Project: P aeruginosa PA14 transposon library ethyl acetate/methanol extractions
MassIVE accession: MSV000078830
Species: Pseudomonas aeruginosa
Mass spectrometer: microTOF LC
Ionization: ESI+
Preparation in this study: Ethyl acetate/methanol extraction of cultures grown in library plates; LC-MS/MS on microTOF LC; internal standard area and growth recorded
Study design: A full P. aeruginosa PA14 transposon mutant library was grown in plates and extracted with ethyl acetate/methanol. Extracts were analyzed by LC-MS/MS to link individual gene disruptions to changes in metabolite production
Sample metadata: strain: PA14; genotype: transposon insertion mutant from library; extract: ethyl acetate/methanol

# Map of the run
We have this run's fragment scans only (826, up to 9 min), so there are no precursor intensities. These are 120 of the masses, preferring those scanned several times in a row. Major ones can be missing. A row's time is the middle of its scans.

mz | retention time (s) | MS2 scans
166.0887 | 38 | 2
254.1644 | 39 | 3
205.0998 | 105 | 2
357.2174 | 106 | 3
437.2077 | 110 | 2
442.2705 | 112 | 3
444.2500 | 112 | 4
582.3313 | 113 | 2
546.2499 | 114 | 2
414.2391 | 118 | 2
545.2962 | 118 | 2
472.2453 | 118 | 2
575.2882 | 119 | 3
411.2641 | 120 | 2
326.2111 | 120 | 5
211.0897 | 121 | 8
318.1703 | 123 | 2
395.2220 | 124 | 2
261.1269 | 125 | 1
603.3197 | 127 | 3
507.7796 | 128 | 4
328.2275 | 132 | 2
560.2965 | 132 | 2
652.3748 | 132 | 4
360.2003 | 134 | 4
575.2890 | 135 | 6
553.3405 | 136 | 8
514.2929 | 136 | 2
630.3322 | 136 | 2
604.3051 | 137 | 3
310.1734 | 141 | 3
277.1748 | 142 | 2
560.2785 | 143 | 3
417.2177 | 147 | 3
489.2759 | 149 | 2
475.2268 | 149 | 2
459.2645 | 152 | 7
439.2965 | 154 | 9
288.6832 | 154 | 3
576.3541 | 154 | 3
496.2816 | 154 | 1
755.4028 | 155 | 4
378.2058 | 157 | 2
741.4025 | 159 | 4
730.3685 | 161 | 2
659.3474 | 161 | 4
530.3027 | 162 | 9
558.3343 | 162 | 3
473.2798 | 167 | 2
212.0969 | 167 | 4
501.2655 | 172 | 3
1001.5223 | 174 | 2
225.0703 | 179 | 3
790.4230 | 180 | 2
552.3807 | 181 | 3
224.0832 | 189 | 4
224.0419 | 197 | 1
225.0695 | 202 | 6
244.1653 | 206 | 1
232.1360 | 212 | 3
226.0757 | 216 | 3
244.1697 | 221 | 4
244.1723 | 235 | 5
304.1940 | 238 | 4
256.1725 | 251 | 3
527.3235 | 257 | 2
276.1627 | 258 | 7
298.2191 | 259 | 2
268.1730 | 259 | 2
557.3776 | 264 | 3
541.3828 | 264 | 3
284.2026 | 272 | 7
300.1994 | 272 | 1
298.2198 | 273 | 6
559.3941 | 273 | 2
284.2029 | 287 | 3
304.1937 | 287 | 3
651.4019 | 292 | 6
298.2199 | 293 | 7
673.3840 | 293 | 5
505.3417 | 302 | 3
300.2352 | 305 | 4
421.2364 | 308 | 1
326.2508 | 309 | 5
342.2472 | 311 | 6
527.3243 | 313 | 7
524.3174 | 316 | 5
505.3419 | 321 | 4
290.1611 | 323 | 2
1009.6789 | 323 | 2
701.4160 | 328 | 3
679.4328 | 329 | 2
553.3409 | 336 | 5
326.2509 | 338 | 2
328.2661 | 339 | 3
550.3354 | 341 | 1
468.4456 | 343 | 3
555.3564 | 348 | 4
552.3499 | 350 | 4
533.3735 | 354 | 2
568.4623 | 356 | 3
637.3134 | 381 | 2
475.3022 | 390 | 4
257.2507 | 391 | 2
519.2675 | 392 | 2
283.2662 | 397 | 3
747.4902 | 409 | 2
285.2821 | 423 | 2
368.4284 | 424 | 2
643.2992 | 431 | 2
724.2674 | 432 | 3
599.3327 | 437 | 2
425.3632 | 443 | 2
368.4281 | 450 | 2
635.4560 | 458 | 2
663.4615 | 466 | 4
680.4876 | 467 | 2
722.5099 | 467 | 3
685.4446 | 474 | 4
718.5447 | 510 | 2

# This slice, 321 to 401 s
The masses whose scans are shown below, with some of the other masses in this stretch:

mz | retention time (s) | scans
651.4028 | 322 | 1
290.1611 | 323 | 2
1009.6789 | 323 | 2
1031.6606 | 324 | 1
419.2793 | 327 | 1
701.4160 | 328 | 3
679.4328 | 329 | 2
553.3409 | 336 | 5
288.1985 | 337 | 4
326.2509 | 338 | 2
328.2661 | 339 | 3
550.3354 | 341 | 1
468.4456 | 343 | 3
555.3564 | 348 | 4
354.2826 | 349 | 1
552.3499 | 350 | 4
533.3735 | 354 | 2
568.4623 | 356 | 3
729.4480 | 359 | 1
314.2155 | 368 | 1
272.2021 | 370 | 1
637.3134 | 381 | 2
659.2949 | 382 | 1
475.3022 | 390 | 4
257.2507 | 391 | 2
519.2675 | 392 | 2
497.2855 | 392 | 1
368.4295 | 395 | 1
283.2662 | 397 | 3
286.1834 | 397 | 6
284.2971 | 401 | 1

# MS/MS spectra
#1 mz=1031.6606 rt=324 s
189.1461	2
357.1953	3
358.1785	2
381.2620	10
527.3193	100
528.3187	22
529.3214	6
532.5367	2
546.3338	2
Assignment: Composition C52H96NaO18+; not identified further. Much of the strong signal is not assigned to this ion.

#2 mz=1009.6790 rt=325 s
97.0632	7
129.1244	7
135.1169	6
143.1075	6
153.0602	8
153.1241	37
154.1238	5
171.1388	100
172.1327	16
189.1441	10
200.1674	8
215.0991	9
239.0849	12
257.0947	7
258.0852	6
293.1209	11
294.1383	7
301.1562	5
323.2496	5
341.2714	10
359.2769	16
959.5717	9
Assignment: Tentatively Rha-C10-C10, CCCCCCCC(CC(=O)O)OC(=O)CC(CCCCCCC)OC1OC(C)C(O)C(O)C1O or a related isomer (C26H48O9, [2M+H]+). This ion alone may not settle the call. Estimated probability 0.58.
Peak formulas, by exact mass: 97.0632 = C6H9O+ | 135.1169 = C10H15+ | 143.1075 = C8H15O2+ | 171.1388 = C10H19O2+ | 239.0849 = C19H11+ | 257.0947 = C19H13O+ | 293.1209 = C12H21O8+ | 301.1562 = C22H21O+ | 341.2714 = C20H37O4+

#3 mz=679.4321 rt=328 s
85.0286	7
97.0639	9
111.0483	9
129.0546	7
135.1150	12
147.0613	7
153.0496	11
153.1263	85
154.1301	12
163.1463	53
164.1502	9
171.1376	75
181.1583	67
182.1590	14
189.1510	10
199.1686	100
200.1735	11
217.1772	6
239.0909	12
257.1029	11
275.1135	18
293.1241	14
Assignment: Tentatively CCCCCCCCCC(CC(=O)OC(CCCCCCC)CC(=O)O)OC1OC(C)C(O)C(O)C1OC1OC(C)C(O)C(O)C1O or a related isomer (C34H62O13, [M+H]+). Estimated probability 0.52. Class: Fatty Acyls.
Structure candidates for C34H62O13 [M+H]+, most likely first: 18% CCCCCCCCCC(CC(=O)OC(CCCCCCC)CC(=O)O)OC1OC(C)C(O)C(O)C1OC1OC(C)C(O)C(O)C1O | 14% CCCCCCCCCC(CC(=O)O)OC(=O)CC(CCCCCCC)OC1OC(C)C(O)C(O)C1OC1OC(C)C(O)C(O)C1O | 68% other
Peak formulas, by exact mass: 85.0286 = C4H5O2+ | 97.0639 = C6H9O+ | 129.0546 = C6H9O3+ | 135.1150 = C10H15+ | 153.1263 = C10H17O+ | 163.1463 = C12H19+ | 171.1376 = C10H19O2+ | 181.1583 = C12H21O+ | 199.1686 = C12H23O2+ | 217.1772 = C12H25O3+ | 239.0909 = C12H15O5+ | 257.1029 = C12H17O6+ | 275.1135 = C12H19O7+ | 293.1241 = C12H21O8+

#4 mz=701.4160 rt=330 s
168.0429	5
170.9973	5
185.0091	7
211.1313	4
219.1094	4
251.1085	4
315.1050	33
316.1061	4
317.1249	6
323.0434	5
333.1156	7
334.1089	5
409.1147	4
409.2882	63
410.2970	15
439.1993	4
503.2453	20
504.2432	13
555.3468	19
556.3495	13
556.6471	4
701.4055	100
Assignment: Comes out with scan 3, and the two masses fit one molecule, C34H62O13, as [M+H]+ there and [M+Na]+ here. Without that clue: Tentatively CCCCCCCCCC(CC(=O)O)OC(=O)CC(CCCCCCC)OC1OC(C)C(O)C(O)C1OC1OC(C)C(O)C(O)C1O or a related isomer (C34H62O13, [M+Na]+). Estimated probability 0.52. Class: Fatty Acyls.
Structure candidates for C34H62O13 [M+Na]+, most likely first: 38% CCCCCCCCCC(CC(=O)O)OC(=O)CC(CCCCCCC)OC1OC(C)C(O)C(O)C1OC1OC(C)C(O)C(O)C1O | 62% other
Peak formulas, by exact mass: 185.0091 = C7H5O6+ | 251.1085 = C17H15O2+ | 317.1249 = C14H21O8+ | 409.2882 = C22H42NaO5+ | 555.3468 = C28H52NaO9+ | 701.4055 = C34H62NaO13+ (precursor)

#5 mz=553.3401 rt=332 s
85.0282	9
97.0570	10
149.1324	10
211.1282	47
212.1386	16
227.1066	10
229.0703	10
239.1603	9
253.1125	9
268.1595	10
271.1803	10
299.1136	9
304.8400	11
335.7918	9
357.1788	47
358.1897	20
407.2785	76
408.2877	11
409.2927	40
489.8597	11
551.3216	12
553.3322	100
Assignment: Ion C28H50NaO9+, likely [M+Na]+ of C28H50O9; structure open. Estimated probability 0.91. Class: Fatty Acyls. This scan alone may not settle the call.
Structure candidates for C28H50O9 [M+Na]+, most likely first: 18% CCCCCCC=CCC(CC(=O)OC(CCCCCCC)CC(=O)O)OC1OC(C)C(O)C(O)C1O | 6% CCCCCCCC=CC(CC(=O)O)OC(=O)CC(CCCCCCC)OC1OC(C)C(O)C(O)C1O (in silico) | 76% other
Peak formulas, by exact mass: 85.0282 = C4H5O2+ | 149.1324 = C11H17+ | 211.1282 = C10H20NaO3+ | 239.1603 = C12H24NaO3+ | 553.3322 = C28H50NaO9+ (precursor)

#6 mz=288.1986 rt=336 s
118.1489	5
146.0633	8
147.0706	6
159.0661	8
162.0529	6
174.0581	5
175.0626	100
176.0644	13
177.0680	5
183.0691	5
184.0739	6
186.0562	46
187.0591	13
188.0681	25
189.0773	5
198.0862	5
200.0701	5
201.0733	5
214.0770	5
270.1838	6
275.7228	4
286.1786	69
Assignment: Composition C18H26NO2+; not identified further.

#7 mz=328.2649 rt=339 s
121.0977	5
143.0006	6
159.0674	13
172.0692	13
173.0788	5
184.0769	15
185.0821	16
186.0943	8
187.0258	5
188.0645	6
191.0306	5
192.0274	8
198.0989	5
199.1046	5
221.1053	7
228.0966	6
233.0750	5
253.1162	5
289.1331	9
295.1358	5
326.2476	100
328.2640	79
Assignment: Ion formula probably C22H34NO+. This scan alone may not settle the call.

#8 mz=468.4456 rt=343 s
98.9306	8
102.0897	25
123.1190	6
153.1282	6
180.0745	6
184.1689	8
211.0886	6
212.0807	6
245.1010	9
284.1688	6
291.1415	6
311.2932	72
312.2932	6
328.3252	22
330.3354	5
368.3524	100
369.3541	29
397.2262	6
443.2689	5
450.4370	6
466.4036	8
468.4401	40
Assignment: Tentatively CCCCCCCCCCCCCCCCCC(=O)OCCN1C(C)(C)CC(O)CC1(C)C or a related isomer (C29H57NO3, [M+H]+). Estimated probability 0.66.
Peak formulas, by exact mass: 102.0897 = C5H12NO+ | 153.1282 = C10H17O+ | 184.1689 = C11H22NO+ | 311.2932 = C20H39O2+ | 312.2932 = C19H38NO2+ | 330.3354 = C20H44NO2+ | 368.3524 = C23H46NO2+ | 468.4401 = C29H58NO3+ (precursor)

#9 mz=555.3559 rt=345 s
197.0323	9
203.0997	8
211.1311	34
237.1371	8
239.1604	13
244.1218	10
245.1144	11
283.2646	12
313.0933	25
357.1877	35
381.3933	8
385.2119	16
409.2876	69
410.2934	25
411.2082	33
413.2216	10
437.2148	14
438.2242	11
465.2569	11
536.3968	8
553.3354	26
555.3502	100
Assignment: Composition C28H52NaO9+; not identified further. This scan alone may not settle the call.

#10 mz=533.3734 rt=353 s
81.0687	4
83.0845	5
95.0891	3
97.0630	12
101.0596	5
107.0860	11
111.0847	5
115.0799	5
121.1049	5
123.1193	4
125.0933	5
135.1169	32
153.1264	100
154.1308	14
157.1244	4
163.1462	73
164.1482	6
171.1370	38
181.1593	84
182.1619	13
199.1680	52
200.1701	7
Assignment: Tentatively CCCCCCCCCC(CC(=O)OC(CCCCCCC)CC(=O)O)OC1OC(C)C(O)C(O)C1O or a related isomer (C28H52O9, [M+H]+). Estimated probability 0.52. Class: Fatty Acyls.
Structure candidates for C28H52O9 [M+H]+, most likely first: 26% CCCCCCCCCC(CC(=O)OC(CCCCCCC)CC(=O)O)OC1OC(C)C(O)C(O)C1O | 18% CCCCCCCCCC(CC(=O)O)OC(=O)CC(CCCCCCC)OC1OC(C)C(O)C(O)C1O | 56% other
Peak formulas, by exact mass: 81.0687 = C6H9+ | 83.0845 = C6H11+ | 97.0630 = C6H9O+ | 101.0596 = C5H9O2+ | 107.0860 = C8H11+ | 135.1169 = C10H15+ | 153.1264 = C10H17O+ | 163.1462 = C12H19+ | 171.1370 = C10H19O2+ | 181.1593 = C12H21O+ | 199.1680 = C12H23O2+

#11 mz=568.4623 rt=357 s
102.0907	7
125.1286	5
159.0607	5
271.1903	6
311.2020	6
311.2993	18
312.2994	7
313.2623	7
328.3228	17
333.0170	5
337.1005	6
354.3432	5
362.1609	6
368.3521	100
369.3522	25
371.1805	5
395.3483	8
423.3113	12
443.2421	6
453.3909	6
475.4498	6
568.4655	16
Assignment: Ion C33H62NO6+, likely [M+H]+ of C33H61NO6; structure open. This scan alone may not settle the call. Estimated probability 0.82.
Structure candidates for C33H61NO6 [M+H]+, most likely first: 18% CCCCCCCCCCCCCCCCCC(=O)OCCN1C(C)(C)CC(OC(=O)CCC(=O)O)CC1(C)C (in silico) | 82% other
Peak formulas, by exact mass: 102.0907 = C5H12NO+ | 271.1903 = C15H27O4+ | 311.2020 = C21H27O2+ | 328.3228 = C20H42NO2+ | 368.3521 = C23H46NO2+ | 395.3483 = C25H47O3+ | 423.3113 = C25H43O5+ | 453.3909 = C28H53O4+ | 475.4498 = C32H59O2+ (loss of CH3NO4)

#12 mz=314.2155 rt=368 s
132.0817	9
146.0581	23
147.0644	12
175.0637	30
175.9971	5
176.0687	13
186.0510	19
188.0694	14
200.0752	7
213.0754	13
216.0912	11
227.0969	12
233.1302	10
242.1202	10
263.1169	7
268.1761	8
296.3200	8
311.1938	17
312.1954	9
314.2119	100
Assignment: Ion formula probably C20H28NO2+. This scan alone may not settle the call.

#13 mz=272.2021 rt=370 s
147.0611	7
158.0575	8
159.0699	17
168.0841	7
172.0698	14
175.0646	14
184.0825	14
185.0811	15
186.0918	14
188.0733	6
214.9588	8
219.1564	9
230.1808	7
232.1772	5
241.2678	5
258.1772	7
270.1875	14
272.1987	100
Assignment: Ion formula probably C18H26NO+. This scan alone may not settle the call.

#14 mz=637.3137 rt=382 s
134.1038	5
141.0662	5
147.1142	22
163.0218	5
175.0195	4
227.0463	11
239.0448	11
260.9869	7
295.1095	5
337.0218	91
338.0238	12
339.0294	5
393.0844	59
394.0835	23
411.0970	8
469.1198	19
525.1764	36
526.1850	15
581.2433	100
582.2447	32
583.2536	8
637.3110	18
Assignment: Ion formula probably C33H51O8P2+. Estimated probability 0.58.
Structure candidates for C33H50O8P2 [M+H]+, most likely first: 47% CC(C)(C)c1ccc(OP2(=O)OCC3(CO2)COP(=O)(Oc2ccc(C(C)(C)C)cc2C(C)(C)C)OC3)c(C(C)(C)C)c1 | 53% other
Peak formulas, by exact mass: 141.0662 = C4H14O3P+ | 227.0463 = C10H12O4P+ | 260.9869 = C12H7O3P2+ | 393.0844 = C15H23O8P2+ | 469.1198 = C21H27O8P2+ | 525.1764 = C25H35O8P2+ | 581.2433 = C29H43O8P2+ (loss of C4H8) | 583.2536 = C29H45O8P2+ (loss of C4H6) | 637.3110 = C33H51O8P2+ (precursor)

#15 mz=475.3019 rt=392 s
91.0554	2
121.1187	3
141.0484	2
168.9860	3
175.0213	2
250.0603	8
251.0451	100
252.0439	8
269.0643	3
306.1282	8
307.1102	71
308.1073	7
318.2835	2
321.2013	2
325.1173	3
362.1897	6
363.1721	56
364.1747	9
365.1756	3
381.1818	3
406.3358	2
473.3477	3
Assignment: Ion C28H44O4P+, likely [M+H]+ of C28H43O4P; structure open. Estimated probability 0.86. Class: Organic phosphoric acids and derivatives.
Peak formulas, by exact mass: 251.0451 = C12H12O4P+ | 307.1102 = C16H20O4P+ | 363.1721 = C20H28O4P+

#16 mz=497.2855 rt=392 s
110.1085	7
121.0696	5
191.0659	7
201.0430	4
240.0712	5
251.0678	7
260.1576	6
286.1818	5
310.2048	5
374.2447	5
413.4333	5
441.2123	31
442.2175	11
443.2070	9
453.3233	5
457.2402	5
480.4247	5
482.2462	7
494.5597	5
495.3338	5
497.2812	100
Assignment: Appears at about the same time as scan 15, and together they fit one molecule, C28H43O4P, as [M+H]+ there and [M+Na]+ here. That would make the ion C28H43NaO4P+.

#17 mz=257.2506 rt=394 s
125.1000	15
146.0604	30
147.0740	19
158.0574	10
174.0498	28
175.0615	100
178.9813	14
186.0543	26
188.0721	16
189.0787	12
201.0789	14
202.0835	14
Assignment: Ion formula probably C16H33O2+. This scan alone may not settle the call. Much of the strong signal is not assigned to this ion.

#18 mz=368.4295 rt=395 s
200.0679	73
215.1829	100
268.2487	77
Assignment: Ion formula probably C25H54N+. This scan alone may not settle the call.

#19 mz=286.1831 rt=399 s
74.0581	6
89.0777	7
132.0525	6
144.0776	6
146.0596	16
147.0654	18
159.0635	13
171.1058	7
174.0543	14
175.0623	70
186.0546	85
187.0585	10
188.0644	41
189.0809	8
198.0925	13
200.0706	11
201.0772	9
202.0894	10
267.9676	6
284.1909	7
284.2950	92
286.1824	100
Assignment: Ion formula probably C18H24NO2+. This scan alone may not settle the call. Estimated probability 0.76.
Peak formulas, by exact mass: 146.0596 = C9H8NO+ | 174.0543 = C10H8NO2+ | 186.0546 = C11H8NO2+ | 198.0925 = C13H12NO+ (loss of C5H12O) | 200.0706 = C12H10NO2+ (loss of C6H14) | 286.1824 = C18H24NO2+ (precursor)

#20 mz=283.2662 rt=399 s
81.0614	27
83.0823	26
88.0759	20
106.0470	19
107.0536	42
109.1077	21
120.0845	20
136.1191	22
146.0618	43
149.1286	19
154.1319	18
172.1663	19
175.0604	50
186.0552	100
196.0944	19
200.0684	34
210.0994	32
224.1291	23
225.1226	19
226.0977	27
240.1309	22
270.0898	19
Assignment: Ion formula probably C18H35O2+. This scan alone may not settle the call. Much of the strong signal is not assigned to this ion.

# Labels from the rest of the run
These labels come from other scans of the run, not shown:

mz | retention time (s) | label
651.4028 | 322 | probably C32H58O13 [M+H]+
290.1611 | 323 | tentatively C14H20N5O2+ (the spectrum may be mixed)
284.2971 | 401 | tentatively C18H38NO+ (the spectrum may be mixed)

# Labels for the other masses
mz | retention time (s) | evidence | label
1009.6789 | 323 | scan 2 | tentatively Rha-C10-C10 or an isomer, C26H48O9 [2M+H]+
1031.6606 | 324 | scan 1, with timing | probably [2M+Na]+ of the molecule that gives 1009.6789 (tentatively Rha-C10-C10 or an isomer)
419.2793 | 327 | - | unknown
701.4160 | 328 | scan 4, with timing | tentatively CCCCCCCCCC(CC(=O)O)OC(=O)CC(CCCCCCC)OC1OC(C)C(O)C(O)C1OC1OC(C)C(O)C(O)C1O or an isomer, C34H62O13 [M+Na]+, though it may just be [M+Na]+ of the molecule that gives 679.4328 (C34H62O13)
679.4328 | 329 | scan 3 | tentatively CCCCCCCCCC(CC(=O)OC(CCCCCCC)CC(=O)O)OC1OC(C)C(O)C(O)C1OC1OC(C)C(O)C(O)C1O or an isomer, C34H62O13 [M+H]+
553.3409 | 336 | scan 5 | probably C28H50O9 [M+Na]+
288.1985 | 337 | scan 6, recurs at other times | probably C18H26NO2+ (perhaps background, or a peak's tail)
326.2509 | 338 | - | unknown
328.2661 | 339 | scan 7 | tentatively C22H34NO+
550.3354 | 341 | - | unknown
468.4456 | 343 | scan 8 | tentatively CCCCCCCCCCCCCCCCCC(=O)OCCN1C(C)(C)CC(O)CC1(C)C or an isomer, C29H57NO3 [M+H]+, usually a lab contaminant
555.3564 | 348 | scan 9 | probably C28H52NaO9+
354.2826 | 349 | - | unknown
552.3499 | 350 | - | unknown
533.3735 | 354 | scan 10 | tentatively CCCCCCCCCC(CC(=O)OC(CCCCCCC)CC(=O)O)OC1OC(C)C(O)C(O)C1O or an isomer, C28H52O9 [M+H]+
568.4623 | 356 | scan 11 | probably C33H61NO6 [M+H]+
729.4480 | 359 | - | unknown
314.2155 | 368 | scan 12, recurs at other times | tentatively C20H28NO2+ (perhaps background, or a peak's tail)
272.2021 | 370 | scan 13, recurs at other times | tentatively C18H26NO+ (perhaps background, or a peak's tail)
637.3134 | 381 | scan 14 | tentatively C33H51O8P2+
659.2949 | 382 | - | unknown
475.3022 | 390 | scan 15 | probably C28H43O4P [M+H]+
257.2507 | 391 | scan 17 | tentatively C16H33O2+ (the spectrum may be mixed)
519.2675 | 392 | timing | probably [M+2Na-H]+ of the molecule that gives 475.3022 (C28H43O4P)
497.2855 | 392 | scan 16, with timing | probably [M+Na]+ of the molecule that gives 475.3022 (C28H43O4P)
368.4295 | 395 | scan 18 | tentatively C25H54N+
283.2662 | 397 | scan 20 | tentatively C18H35O2+ (the spectrum may be mixed)
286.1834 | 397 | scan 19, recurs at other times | tentatively C18H24NO2+ (perhaps background, or a peak's tail)

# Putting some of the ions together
- At 323 s, 2 masses probably come from one molecule, tentatively Rha-C10-C10 or an isomer (C26H48O9): 1009.6789 [2M+H]+ and 1031.6606 [2M+Na]+.
- At 390 s, 3 masses probably come from one molecule, C28H43O4P: 475.3022 [M+H]+, 497.2855 [M+Na]+ and 519.2675 [M+2Na-H]+.